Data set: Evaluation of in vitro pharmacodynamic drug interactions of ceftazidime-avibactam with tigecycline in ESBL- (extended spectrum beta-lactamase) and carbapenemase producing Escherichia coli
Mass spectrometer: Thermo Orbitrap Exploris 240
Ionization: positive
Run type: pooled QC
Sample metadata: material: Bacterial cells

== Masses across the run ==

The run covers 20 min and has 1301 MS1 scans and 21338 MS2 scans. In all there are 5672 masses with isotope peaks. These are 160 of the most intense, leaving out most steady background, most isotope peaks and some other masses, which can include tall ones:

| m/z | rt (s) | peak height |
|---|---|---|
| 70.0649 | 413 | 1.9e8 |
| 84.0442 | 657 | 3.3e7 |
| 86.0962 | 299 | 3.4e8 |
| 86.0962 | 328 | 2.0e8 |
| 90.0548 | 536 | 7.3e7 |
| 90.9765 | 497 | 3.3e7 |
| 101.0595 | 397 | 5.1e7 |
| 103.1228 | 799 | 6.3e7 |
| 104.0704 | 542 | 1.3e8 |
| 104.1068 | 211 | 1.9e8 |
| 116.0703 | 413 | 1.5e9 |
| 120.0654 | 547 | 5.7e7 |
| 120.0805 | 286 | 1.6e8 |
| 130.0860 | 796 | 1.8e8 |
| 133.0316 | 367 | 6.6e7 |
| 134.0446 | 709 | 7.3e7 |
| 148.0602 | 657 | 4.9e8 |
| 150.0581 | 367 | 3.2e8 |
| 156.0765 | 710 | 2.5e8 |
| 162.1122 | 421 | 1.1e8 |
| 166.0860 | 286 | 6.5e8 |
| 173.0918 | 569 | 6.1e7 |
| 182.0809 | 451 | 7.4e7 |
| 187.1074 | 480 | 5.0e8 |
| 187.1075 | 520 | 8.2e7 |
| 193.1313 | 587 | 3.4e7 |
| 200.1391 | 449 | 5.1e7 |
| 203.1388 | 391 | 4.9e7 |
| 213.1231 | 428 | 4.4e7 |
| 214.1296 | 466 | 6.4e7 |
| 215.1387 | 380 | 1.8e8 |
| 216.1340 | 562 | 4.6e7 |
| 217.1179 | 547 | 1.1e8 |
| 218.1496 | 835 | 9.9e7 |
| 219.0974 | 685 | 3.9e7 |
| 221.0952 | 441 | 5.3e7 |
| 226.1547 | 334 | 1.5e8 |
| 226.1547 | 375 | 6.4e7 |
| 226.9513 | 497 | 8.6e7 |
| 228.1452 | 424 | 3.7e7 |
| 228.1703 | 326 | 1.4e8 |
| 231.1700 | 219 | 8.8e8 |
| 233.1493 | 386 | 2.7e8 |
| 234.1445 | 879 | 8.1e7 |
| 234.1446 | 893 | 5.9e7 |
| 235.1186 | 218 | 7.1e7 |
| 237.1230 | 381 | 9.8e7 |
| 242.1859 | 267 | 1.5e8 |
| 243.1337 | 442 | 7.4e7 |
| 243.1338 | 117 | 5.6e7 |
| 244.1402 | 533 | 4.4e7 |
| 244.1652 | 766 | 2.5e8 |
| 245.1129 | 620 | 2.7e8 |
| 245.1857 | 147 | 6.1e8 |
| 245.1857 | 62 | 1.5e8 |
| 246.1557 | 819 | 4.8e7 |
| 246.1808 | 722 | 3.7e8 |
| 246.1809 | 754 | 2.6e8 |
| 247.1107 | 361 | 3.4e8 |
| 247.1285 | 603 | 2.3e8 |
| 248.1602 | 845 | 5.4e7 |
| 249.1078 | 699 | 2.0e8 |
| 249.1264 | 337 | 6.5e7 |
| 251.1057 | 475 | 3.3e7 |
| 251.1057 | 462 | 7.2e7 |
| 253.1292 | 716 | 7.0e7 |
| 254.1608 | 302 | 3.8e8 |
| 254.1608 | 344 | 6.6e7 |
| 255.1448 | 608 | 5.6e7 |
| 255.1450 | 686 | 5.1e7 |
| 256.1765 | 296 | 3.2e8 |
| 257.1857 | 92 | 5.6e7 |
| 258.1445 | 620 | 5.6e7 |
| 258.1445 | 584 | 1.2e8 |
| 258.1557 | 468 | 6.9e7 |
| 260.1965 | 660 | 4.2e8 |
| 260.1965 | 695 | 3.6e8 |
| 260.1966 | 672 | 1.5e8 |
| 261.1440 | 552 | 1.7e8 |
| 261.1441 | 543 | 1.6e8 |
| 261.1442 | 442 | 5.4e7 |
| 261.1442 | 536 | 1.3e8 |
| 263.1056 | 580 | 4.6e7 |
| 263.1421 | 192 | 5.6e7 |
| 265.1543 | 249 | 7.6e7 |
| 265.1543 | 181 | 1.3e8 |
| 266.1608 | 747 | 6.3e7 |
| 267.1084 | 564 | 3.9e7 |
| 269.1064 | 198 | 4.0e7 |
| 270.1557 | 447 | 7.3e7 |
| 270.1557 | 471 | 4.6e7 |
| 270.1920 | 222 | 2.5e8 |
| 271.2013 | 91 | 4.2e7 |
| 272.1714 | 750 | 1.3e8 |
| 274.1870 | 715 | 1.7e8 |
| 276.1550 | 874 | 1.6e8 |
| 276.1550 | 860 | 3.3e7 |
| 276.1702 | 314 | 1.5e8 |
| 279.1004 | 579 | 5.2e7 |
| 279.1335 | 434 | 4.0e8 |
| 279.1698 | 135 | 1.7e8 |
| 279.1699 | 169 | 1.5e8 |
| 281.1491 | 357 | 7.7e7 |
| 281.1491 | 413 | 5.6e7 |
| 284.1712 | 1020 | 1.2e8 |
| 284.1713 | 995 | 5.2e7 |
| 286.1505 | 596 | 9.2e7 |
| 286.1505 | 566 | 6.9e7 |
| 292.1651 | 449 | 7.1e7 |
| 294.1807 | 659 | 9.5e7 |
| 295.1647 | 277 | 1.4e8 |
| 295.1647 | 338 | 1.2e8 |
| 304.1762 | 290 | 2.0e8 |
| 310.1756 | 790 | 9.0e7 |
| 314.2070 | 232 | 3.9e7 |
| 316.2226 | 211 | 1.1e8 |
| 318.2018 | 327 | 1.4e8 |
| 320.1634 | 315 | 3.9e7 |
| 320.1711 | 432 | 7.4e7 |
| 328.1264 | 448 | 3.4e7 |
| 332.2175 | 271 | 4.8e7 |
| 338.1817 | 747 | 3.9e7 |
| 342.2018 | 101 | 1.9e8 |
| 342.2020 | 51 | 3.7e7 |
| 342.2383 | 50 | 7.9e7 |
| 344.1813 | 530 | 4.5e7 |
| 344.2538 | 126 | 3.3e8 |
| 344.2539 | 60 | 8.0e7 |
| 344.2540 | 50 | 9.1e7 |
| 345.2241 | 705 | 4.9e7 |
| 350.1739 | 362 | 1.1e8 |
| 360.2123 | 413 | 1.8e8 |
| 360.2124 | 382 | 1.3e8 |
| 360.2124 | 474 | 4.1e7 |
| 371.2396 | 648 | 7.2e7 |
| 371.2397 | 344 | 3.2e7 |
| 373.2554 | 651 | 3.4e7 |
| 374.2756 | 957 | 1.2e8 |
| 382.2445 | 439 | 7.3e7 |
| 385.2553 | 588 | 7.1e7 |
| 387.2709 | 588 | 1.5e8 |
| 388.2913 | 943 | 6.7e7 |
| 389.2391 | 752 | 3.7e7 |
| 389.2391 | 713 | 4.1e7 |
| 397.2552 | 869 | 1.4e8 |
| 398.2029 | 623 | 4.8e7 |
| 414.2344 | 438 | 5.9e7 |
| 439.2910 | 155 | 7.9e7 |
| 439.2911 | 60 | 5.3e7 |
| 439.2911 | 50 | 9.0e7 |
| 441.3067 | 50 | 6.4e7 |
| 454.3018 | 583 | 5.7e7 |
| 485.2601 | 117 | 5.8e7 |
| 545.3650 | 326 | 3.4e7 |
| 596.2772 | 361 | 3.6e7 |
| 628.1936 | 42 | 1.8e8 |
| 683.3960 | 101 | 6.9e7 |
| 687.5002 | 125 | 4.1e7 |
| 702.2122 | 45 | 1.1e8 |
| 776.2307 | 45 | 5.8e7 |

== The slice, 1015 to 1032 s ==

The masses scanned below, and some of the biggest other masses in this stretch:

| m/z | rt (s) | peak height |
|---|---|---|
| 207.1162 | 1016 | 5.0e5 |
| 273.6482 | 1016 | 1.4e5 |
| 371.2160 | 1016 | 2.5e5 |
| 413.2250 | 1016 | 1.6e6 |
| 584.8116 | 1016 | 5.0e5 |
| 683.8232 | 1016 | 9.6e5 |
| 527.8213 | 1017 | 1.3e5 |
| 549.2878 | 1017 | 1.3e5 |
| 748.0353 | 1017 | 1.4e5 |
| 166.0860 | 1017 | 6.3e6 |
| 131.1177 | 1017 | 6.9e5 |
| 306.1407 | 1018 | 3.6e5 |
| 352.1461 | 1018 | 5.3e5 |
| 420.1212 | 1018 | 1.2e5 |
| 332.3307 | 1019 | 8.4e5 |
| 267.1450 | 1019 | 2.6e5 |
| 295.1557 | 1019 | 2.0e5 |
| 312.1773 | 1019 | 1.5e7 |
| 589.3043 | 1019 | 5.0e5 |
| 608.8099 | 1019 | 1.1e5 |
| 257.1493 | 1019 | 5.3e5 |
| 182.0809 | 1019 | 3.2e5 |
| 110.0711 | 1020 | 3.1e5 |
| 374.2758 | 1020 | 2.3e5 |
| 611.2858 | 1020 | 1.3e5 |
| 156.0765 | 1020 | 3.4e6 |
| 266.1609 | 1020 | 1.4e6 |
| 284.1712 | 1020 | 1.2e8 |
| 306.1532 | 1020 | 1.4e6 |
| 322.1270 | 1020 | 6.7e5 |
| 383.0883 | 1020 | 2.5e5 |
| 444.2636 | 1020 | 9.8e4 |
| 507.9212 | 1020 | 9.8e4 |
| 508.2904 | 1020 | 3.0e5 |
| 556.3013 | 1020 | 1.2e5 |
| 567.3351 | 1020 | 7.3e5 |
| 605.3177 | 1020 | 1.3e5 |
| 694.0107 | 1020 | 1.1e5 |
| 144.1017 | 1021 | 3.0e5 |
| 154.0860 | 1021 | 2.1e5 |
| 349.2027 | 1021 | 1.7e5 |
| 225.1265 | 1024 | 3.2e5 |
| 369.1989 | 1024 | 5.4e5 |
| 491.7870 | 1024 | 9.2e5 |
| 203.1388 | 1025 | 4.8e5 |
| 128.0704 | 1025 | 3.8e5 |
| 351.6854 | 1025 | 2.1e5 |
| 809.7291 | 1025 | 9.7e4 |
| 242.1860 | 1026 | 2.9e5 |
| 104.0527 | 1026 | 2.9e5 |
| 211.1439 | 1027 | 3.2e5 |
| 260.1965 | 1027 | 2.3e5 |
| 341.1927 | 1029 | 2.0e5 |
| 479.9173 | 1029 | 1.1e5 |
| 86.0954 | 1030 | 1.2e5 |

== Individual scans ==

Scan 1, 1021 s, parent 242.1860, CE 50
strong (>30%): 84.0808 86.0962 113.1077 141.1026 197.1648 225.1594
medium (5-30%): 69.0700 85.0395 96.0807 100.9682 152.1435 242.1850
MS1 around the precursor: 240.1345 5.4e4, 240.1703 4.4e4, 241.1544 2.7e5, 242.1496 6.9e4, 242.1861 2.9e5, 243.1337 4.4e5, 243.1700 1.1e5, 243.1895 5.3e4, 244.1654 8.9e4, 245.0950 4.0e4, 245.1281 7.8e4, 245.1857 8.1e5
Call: Ion C12H24N3O2+, likely [M+H]+ of C12H23N3O2; structure open. Confidence 0.74.
Peak formulas, by exact mass: 69.0700: C5H9+; 84.0808: C5H10N+; 85.0395: C3H5N2O+; 86.0962: C5H12N+; 96.0807: C6H10N+; 113.1077: C6H13N2+; 141.1026: C7H13N2O+; 152.1435: C10H18N+; 197.1648: C11H21N2O+; 225.1594: C12H21N2O2+; 242.1850: C12H24N3O2+ (precursor)
Possible structures for C12H23N3O2 [M+H]+ (probability): 3-(4-aminobutyl)-6-(2-methylpropyl)piperazine-2,5-dione, CC(C)CC1NC(=O)C(CCCCN)NC1=O (34%); 3-(4-aminobutyl)-6-[(2S)-butan-2-yl]piperazine-2,5-dione, CCC(C)C1NC(=O)C(CCCCN)NC1=O (in silico) (12%); other (54%)

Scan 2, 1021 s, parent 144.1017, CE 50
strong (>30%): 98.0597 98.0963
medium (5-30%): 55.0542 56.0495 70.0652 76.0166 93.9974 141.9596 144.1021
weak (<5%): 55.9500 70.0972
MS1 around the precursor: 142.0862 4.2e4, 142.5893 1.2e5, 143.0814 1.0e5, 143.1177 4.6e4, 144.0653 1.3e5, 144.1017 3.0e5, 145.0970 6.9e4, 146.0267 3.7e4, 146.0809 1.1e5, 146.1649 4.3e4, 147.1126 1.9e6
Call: Composition C7H14NO2+; not identified further. Confidence 1.00.
Peak formulas, by exact mass: 55.0542: C4H7+; 56.0495: C3H6N+; 70.0652: C4H8N+; 98.0597: C5H8NO+; 98.0963: C6H12N+; 144.1021: C7H14NO2+ (precursor)

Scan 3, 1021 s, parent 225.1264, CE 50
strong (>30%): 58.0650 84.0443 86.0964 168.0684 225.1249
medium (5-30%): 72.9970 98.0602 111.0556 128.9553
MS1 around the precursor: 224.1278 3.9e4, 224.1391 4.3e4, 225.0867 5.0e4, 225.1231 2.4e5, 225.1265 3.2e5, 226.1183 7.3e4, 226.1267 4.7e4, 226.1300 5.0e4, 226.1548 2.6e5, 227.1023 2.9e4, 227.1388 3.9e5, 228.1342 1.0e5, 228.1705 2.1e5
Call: Composition C8H21N2O3S+; not identified further. Confidence 1.00.
Peak formulas, by exact mass: 58.0650: C3H8N+; 84.0443: C4H6NO+; 86.0964: C5H12N+; 98.0602: C5H8NO+; 111.0556: C5H7N2O+; 168.0684: C5H14NO3S+; 225.1249: C8H21N2O3S+ (precursor)

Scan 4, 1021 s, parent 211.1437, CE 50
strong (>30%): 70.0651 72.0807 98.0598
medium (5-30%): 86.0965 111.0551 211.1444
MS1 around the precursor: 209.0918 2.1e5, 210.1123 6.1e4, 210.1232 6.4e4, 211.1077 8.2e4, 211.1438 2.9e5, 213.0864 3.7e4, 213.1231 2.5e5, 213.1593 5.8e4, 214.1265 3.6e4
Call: Composition C11H19N2O2+; not identified further. Confidence 1.00.
Peak formulas, by exact mass: 70.0651: C4H8N+; 72.0807: C4H10N+; 86.0965: C5H12N+; 98.0598: C5H8NO+; 111.0551: C5H7N2O+; 211.1444: C11H19N2O2+ (precursor)

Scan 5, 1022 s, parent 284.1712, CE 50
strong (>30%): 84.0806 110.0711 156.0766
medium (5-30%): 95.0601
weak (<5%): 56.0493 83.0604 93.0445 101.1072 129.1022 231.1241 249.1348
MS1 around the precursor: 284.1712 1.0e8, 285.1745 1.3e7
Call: Likely lysylhistidine, NCCCCC(N)C(=O)NC(Cc1cnc[nH]1)C(=O)O or a close isomer (C12H21N5O3, [M+H]+). Confidence 0.72.
Peak formulas, by exact mass: 83.0604: C4H7N2+; 84.0806: C5H10N+; 95.0601: C5H7N2+; 110.0711: C5H8N3+; 129.1022: C6H13N2O+; 156.0766: C6H10N3O2+; 231.1241: C12H15N4O+

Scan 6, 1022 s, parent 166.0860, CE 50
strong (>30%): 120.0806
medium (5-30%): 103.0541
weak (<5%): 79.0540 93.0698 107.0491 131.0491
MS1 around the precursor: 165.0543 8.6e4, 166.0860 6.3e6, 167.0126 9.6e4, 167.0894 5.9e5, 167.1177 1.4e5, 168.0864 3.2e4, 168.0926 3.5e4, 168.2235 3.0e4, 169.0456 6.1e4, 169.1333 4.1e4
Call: [M+H]+, C9H11NO2, NC(Cc1ccccc1)C(=O)O, Phenylalanine [level 2].
Peak formulas, by exact mass: 79.0540: C6H7+; 93.0698: C7H9+; 103.0541: C8H7+; 107.0491: C7H7O+; 120.0806: C8H10N+; 131.0491: C9H7O+

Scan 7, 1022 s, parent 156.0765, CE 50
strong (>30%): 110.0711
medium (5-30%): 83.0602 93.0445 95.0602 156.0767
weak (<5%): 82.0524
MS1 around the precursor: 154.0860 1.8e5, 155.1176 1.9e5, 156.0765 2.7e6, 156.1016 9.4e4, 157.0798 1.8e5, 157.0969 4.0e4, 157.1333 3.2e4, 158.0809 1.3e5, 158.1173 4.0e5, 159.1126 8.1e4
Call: [M+H]+, C6H9N3O2, NC(Cc1cnc[nH]1)C(=O)O, histidine [level 2]. Class: Organic acids and derivatives / Carboxylic acids and derivatives.
Peak formulas, by exact mass: 83.0602: C4H7N2+ (piece *Cc1cnc[nH]1); 93.0445: C5H5N2+; 95.0602: C5H7N2+; 110.0711: C5H8N3+ histidine immonium; 156.0767: C6H10N3O2+ (precursor)

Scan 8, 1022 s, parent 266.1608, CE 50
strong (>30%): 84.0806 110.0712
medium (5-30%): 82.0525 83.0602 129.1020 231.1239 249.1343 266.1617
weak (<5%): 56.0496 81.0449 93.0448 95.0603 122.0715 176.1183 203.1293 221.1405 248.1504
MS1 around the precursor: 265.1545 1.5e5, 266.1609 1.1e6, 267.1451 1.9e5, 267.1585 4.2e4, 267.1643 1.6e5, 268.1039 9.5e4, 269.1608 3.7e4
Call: Elutes with scan 5, and the two masses fit one molecule, C12H21N5O3, as [M+H]+ there and [M+H-H2O]+ here. The ion is then C12H20N5O2+.
Peak formulas, by exact mass: 81.0449: C4H5N2+; 83.0602: C4H7N2+; 84.0806: C5H10N+; 93.0448: C5H5N2+; 110.0712: C5H8N3+; 129.1020: C6H13N2O+; 176.1183: C10H14N3+; 231.1239: C12H15N4O+; 249.1343: C12H17N4O2+; 266.1617: C12H20N5O2+ (precursor)

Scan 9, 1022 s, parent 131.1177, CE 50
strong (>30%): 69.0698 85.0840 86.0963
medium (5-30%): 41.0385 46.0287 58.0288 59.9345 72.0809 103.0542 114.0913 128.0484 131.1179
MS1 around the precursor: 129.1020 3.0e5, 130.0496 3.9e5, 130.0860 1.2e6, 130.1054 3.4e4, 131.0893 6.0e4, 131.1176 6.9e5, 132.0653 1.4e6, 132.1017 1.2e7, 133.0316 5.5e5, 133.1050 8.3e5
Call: Ion C6H15N2O+, likely [M+H]+ of C6H14N2O; structure open. Confidence 0.97. Class: Carboxylic acids and derivatives.
Peak formulas, by exact mass: 41.0385: C3H5+; 46.0287: CH4NO+; 58.0288: C2H4NO+; 69.0698: C5H9+; 72.0809: C4H10N+; 86.0963: C5H12N+; 114.0913: C6H12NO+; 131.1179: C6H15N2O+ (precursor)
Possible structures for C6H14N2O [M+H]+ (probability): N-(5-aminopentyl)formamide, NCCCCCNC=O (45%); other (55%)

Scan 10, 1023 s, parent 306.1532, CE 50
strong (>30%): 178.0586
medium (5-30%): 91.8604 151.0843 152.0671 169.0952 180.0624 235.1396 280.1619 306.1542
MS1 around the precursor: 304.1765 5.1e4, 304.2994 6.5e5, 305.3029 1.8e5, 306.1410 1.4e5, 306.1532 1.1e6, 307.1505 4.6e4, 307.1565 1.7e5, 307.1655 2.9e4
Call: Comes out with scan 5, and the two masses fit one molecule, C12H21N5O3, as [M+H]+ there and [M+Na]+ here. The ion is then C12H21N5NaO3+.
Peak formulas, by exact mass: 151.0843: C6H12N2NaO+; 152.0671: C6H11NNaO2+; 169.0952: C6H14N2NaO2+; 178.0586: C6H9N3NaO2+; 306.1542: C12H21N5NaO3+ (precursor)
Possible structures for C12H21N5O3 [M+Na]+ (probability): lysylhistidine, NCCCCC(N)C(=O)NC(Cc1cnc[nH]1)C(=O)O (28%); Histidinyl-Lysine, NCCCCC(NC(=O)C(N)Cc1c[nH]cn1)C(=O)O (6%); other (66%)

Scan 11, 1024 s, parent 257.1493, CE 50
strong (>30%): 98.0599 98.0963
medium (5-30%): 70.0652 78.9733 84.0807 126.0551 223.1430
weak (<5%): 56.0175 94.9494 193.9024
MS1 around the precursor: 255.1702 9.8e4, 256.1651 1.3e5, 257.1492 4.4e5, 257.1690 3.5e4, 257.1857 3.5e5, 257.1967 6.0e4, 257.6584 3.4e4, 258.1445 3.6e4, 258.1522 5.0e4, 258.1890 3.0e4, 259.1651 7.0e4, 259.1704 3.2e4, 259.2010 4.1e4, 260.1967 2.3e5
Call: Composition C12H21N2O4+; not identified further. Confidence 0.99.
Peak formulas, by exact mass: 70.0652: C4H8N+; 84.0807: C5H10N+; 98.0599: C5H8NO+; 98.0963: C6H12N+; 126.0551: C6H8NO2+

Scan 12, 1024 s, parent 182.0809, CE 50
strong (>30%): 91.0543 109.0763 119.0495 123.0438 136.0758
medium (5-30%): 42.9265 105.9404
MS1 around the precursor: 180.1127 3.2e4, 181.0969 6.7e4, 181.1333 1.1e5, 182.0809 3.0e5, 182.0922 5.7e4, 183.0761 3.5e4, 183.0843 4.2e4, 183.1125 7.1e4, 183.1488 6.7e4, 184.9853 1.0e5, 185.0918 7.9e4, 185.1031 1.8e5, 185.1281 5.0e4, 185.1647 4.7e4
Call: [M+H]+ of C9H11NO3: Tyrosine, NC(Cc1ccc(O)cc1)C(=O)O. Confidence 0.91.
Peak formulas, by exact mass: 91.0543: C7H7+ benzyl/tropylium; 119.0495: C8H7O+; 123.0438: C7H7O2+; 136.0758: C8H10NO+ tyrosine immonium
Possible structures for C9H11NO3 [M+H]+ (probability): Tyrosine, NC(Cc1ccc(O)cc1)C(=O)O (91%); other (9%)

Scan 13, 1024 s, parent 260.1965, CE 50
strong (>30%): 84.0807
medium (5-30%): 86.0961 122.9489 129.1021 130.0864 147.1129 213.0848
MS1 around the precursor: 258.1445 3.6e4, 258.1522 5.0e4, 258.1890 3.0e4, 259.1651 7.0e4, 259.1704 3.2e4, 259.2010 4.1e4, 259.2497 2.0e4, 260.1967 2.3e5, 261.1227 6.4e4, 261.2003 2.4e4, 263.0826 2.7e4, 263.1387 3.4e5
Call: [M+H]+, C12H25N3O3, CC(C)CC(NC(=O)C(N)CCCCN)C(=O)O, H-Lys-Leu-OH [level 2] The isomer Lysyl-Isoleucine (CCC(C)C(NC(=O)C(N)CCCCN)C(=O)O) fits about as well. Belongs to Carboxylic acids and derivatives.
Peak formulas, by exact mass: 84.0807: C5H10N+; 86.0961: C5H12N+; 129.1021: C6H13N2O+; 130.0864: C6H12NO2+; 147.1129: C6H15N2O2+

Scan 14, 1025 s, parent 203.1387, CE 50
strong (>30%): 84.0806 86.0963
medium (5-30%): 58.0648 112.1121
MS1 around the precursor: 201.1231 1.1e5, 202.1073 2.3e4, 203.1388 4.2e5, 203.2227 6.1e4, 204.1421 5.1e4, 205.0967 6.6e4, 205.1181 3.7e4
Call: Composition C9H19N2O3+; not identified further. Confidence 1.00. Class: Carboxylic acids and derivatives.
Peak formulas, by exact mass: 58.0648: C3H8N+; 84.0806: C5H10N+; 86.0963: C5H12N+; 112.1121: C7H14N+

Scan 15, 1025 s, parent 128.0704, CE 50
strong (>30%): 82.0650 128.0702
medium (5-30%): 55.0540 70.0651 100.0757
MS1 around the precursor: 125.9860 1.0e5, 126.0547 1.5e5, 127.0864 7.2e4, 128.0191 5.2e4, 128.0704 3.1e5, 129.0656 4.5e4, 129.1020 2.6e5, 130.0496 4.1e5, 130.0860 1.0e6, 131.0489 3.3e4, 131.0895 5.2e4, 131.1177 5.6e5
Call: Composition C6H10NO2+; not identified further. Confidence 1.00.
Peak formulas, by exact mass: 55.0540: C4H7+; 70.0651: C4H8N+; 82.0650: C5H8N+; 100.0757: C5H10NO+; 128.0702: C6H10NO2+ (precursor)
Possible structures (probability): O=C(O)C1=NCCCC1 as [M+H]+ (31%); Isoguvacine, O=C(O)C1=CCNCC1 as [M+H]+ (7%); O=C(O)C1CCC(O)CN1 as [M+H-H2O]+ (4%); 4-Methylene-proline, C=C1CNC(C(=O)O)C1 as [M+H]+ (4%); other (54%)

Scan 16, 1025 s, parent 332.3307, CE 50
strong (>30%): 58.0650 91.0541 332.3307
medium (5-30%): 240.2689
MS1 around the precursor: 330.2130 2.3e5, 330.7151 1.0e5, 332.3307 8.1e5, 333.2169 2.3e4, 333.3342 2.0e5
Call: [M]+ of C23H42N: Benzyl-dimethyl-tetradecylammonium, CCCCCCCCCCCCCC[N+](C)(C)Cc1ccccc1, or an isomer much like it. Confidence 0.96.
Peak formulas, by exact mass: 58.0650: C3H8N+; 91.0541: C7H7+; 240.2689: C16H34N+; 332.3307: C23H42N+ (precursor)

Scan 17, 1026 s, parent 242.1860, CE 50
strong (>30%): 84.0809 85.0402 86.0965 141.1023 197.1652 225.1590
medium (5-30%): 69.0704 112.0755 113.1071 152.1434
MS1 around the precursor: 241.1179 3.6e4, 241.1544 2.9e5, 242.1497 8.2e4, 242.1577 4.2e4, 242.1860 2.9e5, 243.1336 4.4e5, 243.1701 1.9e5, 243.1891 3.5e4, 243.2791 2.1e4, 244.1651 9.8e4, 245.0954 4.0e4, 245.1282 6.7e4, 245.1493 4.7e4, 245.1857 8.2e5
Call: Ion C12H24N3O2+, likely [M+H]+ of C12H23N3O2; structure open. Confidence 0.74.
Peak formulas, by exact mass: 69.0704: C5H9+; 84.0809: C5H10N+; 85.0402: C3H5N2O+; 86.0965: C5H12N+; 112.0755: C6H10NO+; 113.1071: C6H13N2+; 141.1023: C7H13N2O+; 152.1434: C10H18N+; 197.1652: C11H21N2O+; 225.1590: C12H21N2O2+
Possible structures for C12H23N3O2 [M+H]+ (probability): 3-(4-aminobutyl)-6-(2-methylpropyl)piperazine-2,5-dione, CC(C)CC1NC(=O)C(CCCCN)NC1=O (34%); 3-(4-aminobutyl)-6-[(2S)-butan-2-yl]piperazine-2,5-dione, CCC(C)C1NC(=O)C(CCCCN)NC1=O (in silico) (12%); other (54%)

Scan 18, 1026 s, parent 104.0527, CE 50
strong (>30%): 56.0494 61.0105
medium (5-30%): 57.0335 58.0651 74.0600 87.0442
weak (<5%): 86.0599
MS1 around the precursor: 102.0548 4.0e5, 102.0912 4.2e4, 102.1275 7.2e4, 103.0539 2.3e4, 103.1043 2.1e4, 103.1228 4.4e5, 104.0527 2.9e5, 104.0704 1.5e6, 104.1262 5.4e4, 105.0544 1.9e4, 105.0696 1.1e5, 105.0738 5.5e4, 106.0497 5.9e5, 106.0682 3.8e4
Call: Composition C4H10NS+; not identified further. Possibly formed in the source. Confidence 1.00.
Peak formulas, by exact mass: 56.0494: C3H6N+; 58.0651: C3H8N+; 61.0105: C2H5S+

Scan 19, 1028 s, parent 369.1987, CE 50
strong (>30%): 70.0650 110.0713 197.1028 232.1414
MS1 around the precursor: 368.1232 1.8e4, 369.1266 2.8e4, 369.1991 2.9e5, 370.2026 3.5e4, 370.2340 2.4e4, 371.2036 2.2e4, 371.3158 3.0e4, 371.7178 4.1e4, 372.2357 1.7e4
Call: Ion C14H25N8O4+, likely [M+H]+ of C14H24N8O4; structure open. Confidence 0.97. Class: Polypeptides.
Peak formulas, by exact mass: 70.0650: C4H8N+; 110.0713: C5H8N3+; 197.1028: C8H13N4O2+
Possible structures for C14H24N8O4 [M+H]+ (probability): NCC(=O)NC(CCCN=C(N)N)C(=O)NC(Cc1cnc[nH]1)C(=O)O (13%); NC(N)=NCCCC(N)C(=O)NCC(=O)NC(Cc1cnc[nH]1)C(=O)O (9%); other (78%)

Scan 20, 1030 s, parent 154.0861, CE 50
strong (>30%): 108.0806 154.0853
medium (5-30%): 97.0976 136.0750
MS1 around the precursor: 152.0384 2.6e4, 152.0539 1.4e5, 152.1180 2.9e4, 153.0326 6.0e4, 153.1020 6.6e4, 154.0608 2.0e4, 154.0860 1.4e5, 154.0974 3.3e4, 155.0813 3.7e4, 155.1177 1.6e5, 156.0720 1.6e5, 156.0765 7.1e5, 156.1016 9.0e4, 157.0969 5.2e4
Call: Ion C8H12NO2+, likely [M+H]+ of C8H11NO2; structure open. Confidence 0.77.
Peak formulas, by exact mass: 108.0806: C7H10N+; 136.0750: C8H10NO+; 154.0853: C8H12NO2+ (precursor)

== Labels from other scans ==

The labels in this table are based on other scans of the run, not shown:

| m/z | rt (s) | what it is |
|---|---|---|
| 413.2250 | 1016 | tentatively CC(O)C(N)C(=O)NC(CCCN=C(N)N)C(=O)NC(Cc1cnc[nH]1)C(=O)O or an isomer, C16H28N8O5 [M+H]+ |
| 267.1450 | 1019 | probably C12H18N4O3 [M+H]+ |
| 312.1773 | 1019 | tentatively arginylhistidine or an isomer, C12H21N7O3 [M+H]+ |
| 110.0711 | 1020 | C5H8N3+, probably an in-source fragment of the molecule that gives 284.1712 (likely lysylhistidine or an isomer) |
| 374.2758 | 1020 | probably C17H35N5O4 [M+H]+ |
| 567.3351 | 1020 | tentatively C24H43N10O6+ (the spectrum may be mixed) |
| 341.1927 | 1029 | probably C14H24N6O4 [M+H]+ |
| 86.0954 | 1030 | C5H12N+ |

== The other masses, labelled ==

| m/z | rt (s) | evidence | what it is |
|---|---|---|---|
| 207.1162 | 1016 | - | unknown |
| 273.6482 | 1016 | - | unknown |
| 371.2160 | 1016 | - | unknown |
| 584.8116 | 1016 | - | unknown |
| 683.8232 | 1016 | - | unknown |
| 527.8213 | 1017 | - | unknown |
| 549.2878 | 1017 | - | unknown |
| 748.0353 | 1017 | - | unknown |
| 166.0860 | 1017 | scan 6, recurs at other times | putatively Phenylalanine, C9H11NO2 [M+H]+ (perhaps background, or a peak's tail) |
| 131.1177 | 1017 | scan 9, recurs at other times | probably C6H14N2O [M+H]+ (perhaps background, or a peak's tail) |
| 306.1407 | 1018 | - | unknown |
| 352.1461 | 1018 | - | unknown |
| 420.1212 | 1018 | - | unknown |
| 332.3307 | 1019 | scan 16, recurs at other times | Benzyl-dimethyl-tetradecylammonium or an isomer, C23H42N [M]+, usually a lab contaminant (perhaps background, or a peak's tail) |
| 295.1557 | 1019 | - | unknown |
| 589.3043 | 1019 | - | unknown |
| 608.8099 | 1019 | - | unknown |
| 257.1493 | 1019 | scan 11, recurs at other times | C12H21N2O4+ (perhaps background, or a peak's tail) |
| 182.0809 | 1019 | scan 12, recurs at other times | Tyrosine, C9H11NO3 [M+H]+ (perhaps background, or a peak's tail) |
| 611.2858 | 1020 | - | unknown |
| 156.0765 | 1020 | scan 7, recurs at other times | putatively histidine, C6H9N3O2 [M+H]+ (perhaps background, or a peak's tail) |
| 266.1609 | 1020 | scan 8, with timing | probably [M+H-H2O]+ of the molecule that gives 284.1712 (likely lysylhistidine or an isomer) |
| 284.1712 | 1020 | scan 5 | likely lysylhistidine or an isomer, C12H21N5O3 [M+H]+ |
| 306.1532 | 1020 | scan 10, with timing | probably [M+Na]+ of the molecule that gives 284.1712 (likely lysylhistidine or an isomer) |
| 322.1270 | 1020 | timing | probably [M+K]+ of the molecule that gives 284.1712 (likely lysylhistidine or an isomer) |
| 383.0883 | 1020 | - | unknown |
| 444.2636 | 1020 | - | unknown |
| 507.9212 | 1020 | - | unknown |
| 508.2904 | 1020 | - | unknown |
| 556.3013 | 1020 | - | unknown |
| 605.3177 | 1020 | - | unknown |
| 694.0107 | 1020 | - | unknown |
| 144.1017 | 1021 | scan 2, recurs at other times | C7H14NO2+ (perhaps background, or a peak's tail) |
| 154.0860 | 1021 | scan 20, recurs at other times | probably C8H11NO2 [M+H]+ (perhaps background, or a peak's tail) |
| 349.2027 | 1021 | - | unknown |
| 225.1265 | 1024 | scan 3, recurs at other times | C8H21N2O3S+ (perhaps background, or a peak's tail) |
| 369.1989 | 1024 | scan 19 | probably C14H24N8O4 [M+H]+ |
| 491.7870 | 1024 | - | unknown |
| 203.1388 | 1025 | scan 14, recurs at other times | C9H19N2O3+ (perhaps background, or a peak's tail) |
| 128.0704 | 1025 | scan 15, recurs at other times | C6H10NO2+ (perhaps background, or a peak's tail) |
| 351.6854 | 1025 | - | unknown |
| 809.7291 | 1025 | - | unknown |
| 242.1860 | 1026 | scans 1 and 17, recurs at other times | probably C12H23N3O2 [M+H]+ (perhaps background, or a peak's tail) |
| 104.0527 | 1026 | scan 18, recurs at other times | C4H10NS+ (perhaps background, or a peak's tail) |
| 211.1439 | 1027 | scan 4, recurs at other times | C11H19N2O2+ (perhaps background, or a peak's tail) |
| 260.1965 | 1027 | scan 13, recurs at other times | putatively H-Lys-Leu-OH or an isomer, C12H25N3O3 [M+H]+ (perhaps background, or a peak's tail) |
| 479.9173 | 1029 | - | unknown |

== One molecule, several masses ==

- At 1020 s, 5 masses probably come from one molecule, likely lysylhistidine or an isomer (C12H21N5O3): 284.1712 [M+H]+, 306.1532 [M+Na]+, 322.1270 [M+K]+, 266.1609 [M+H-H2O]+ and 110.0711 fragment.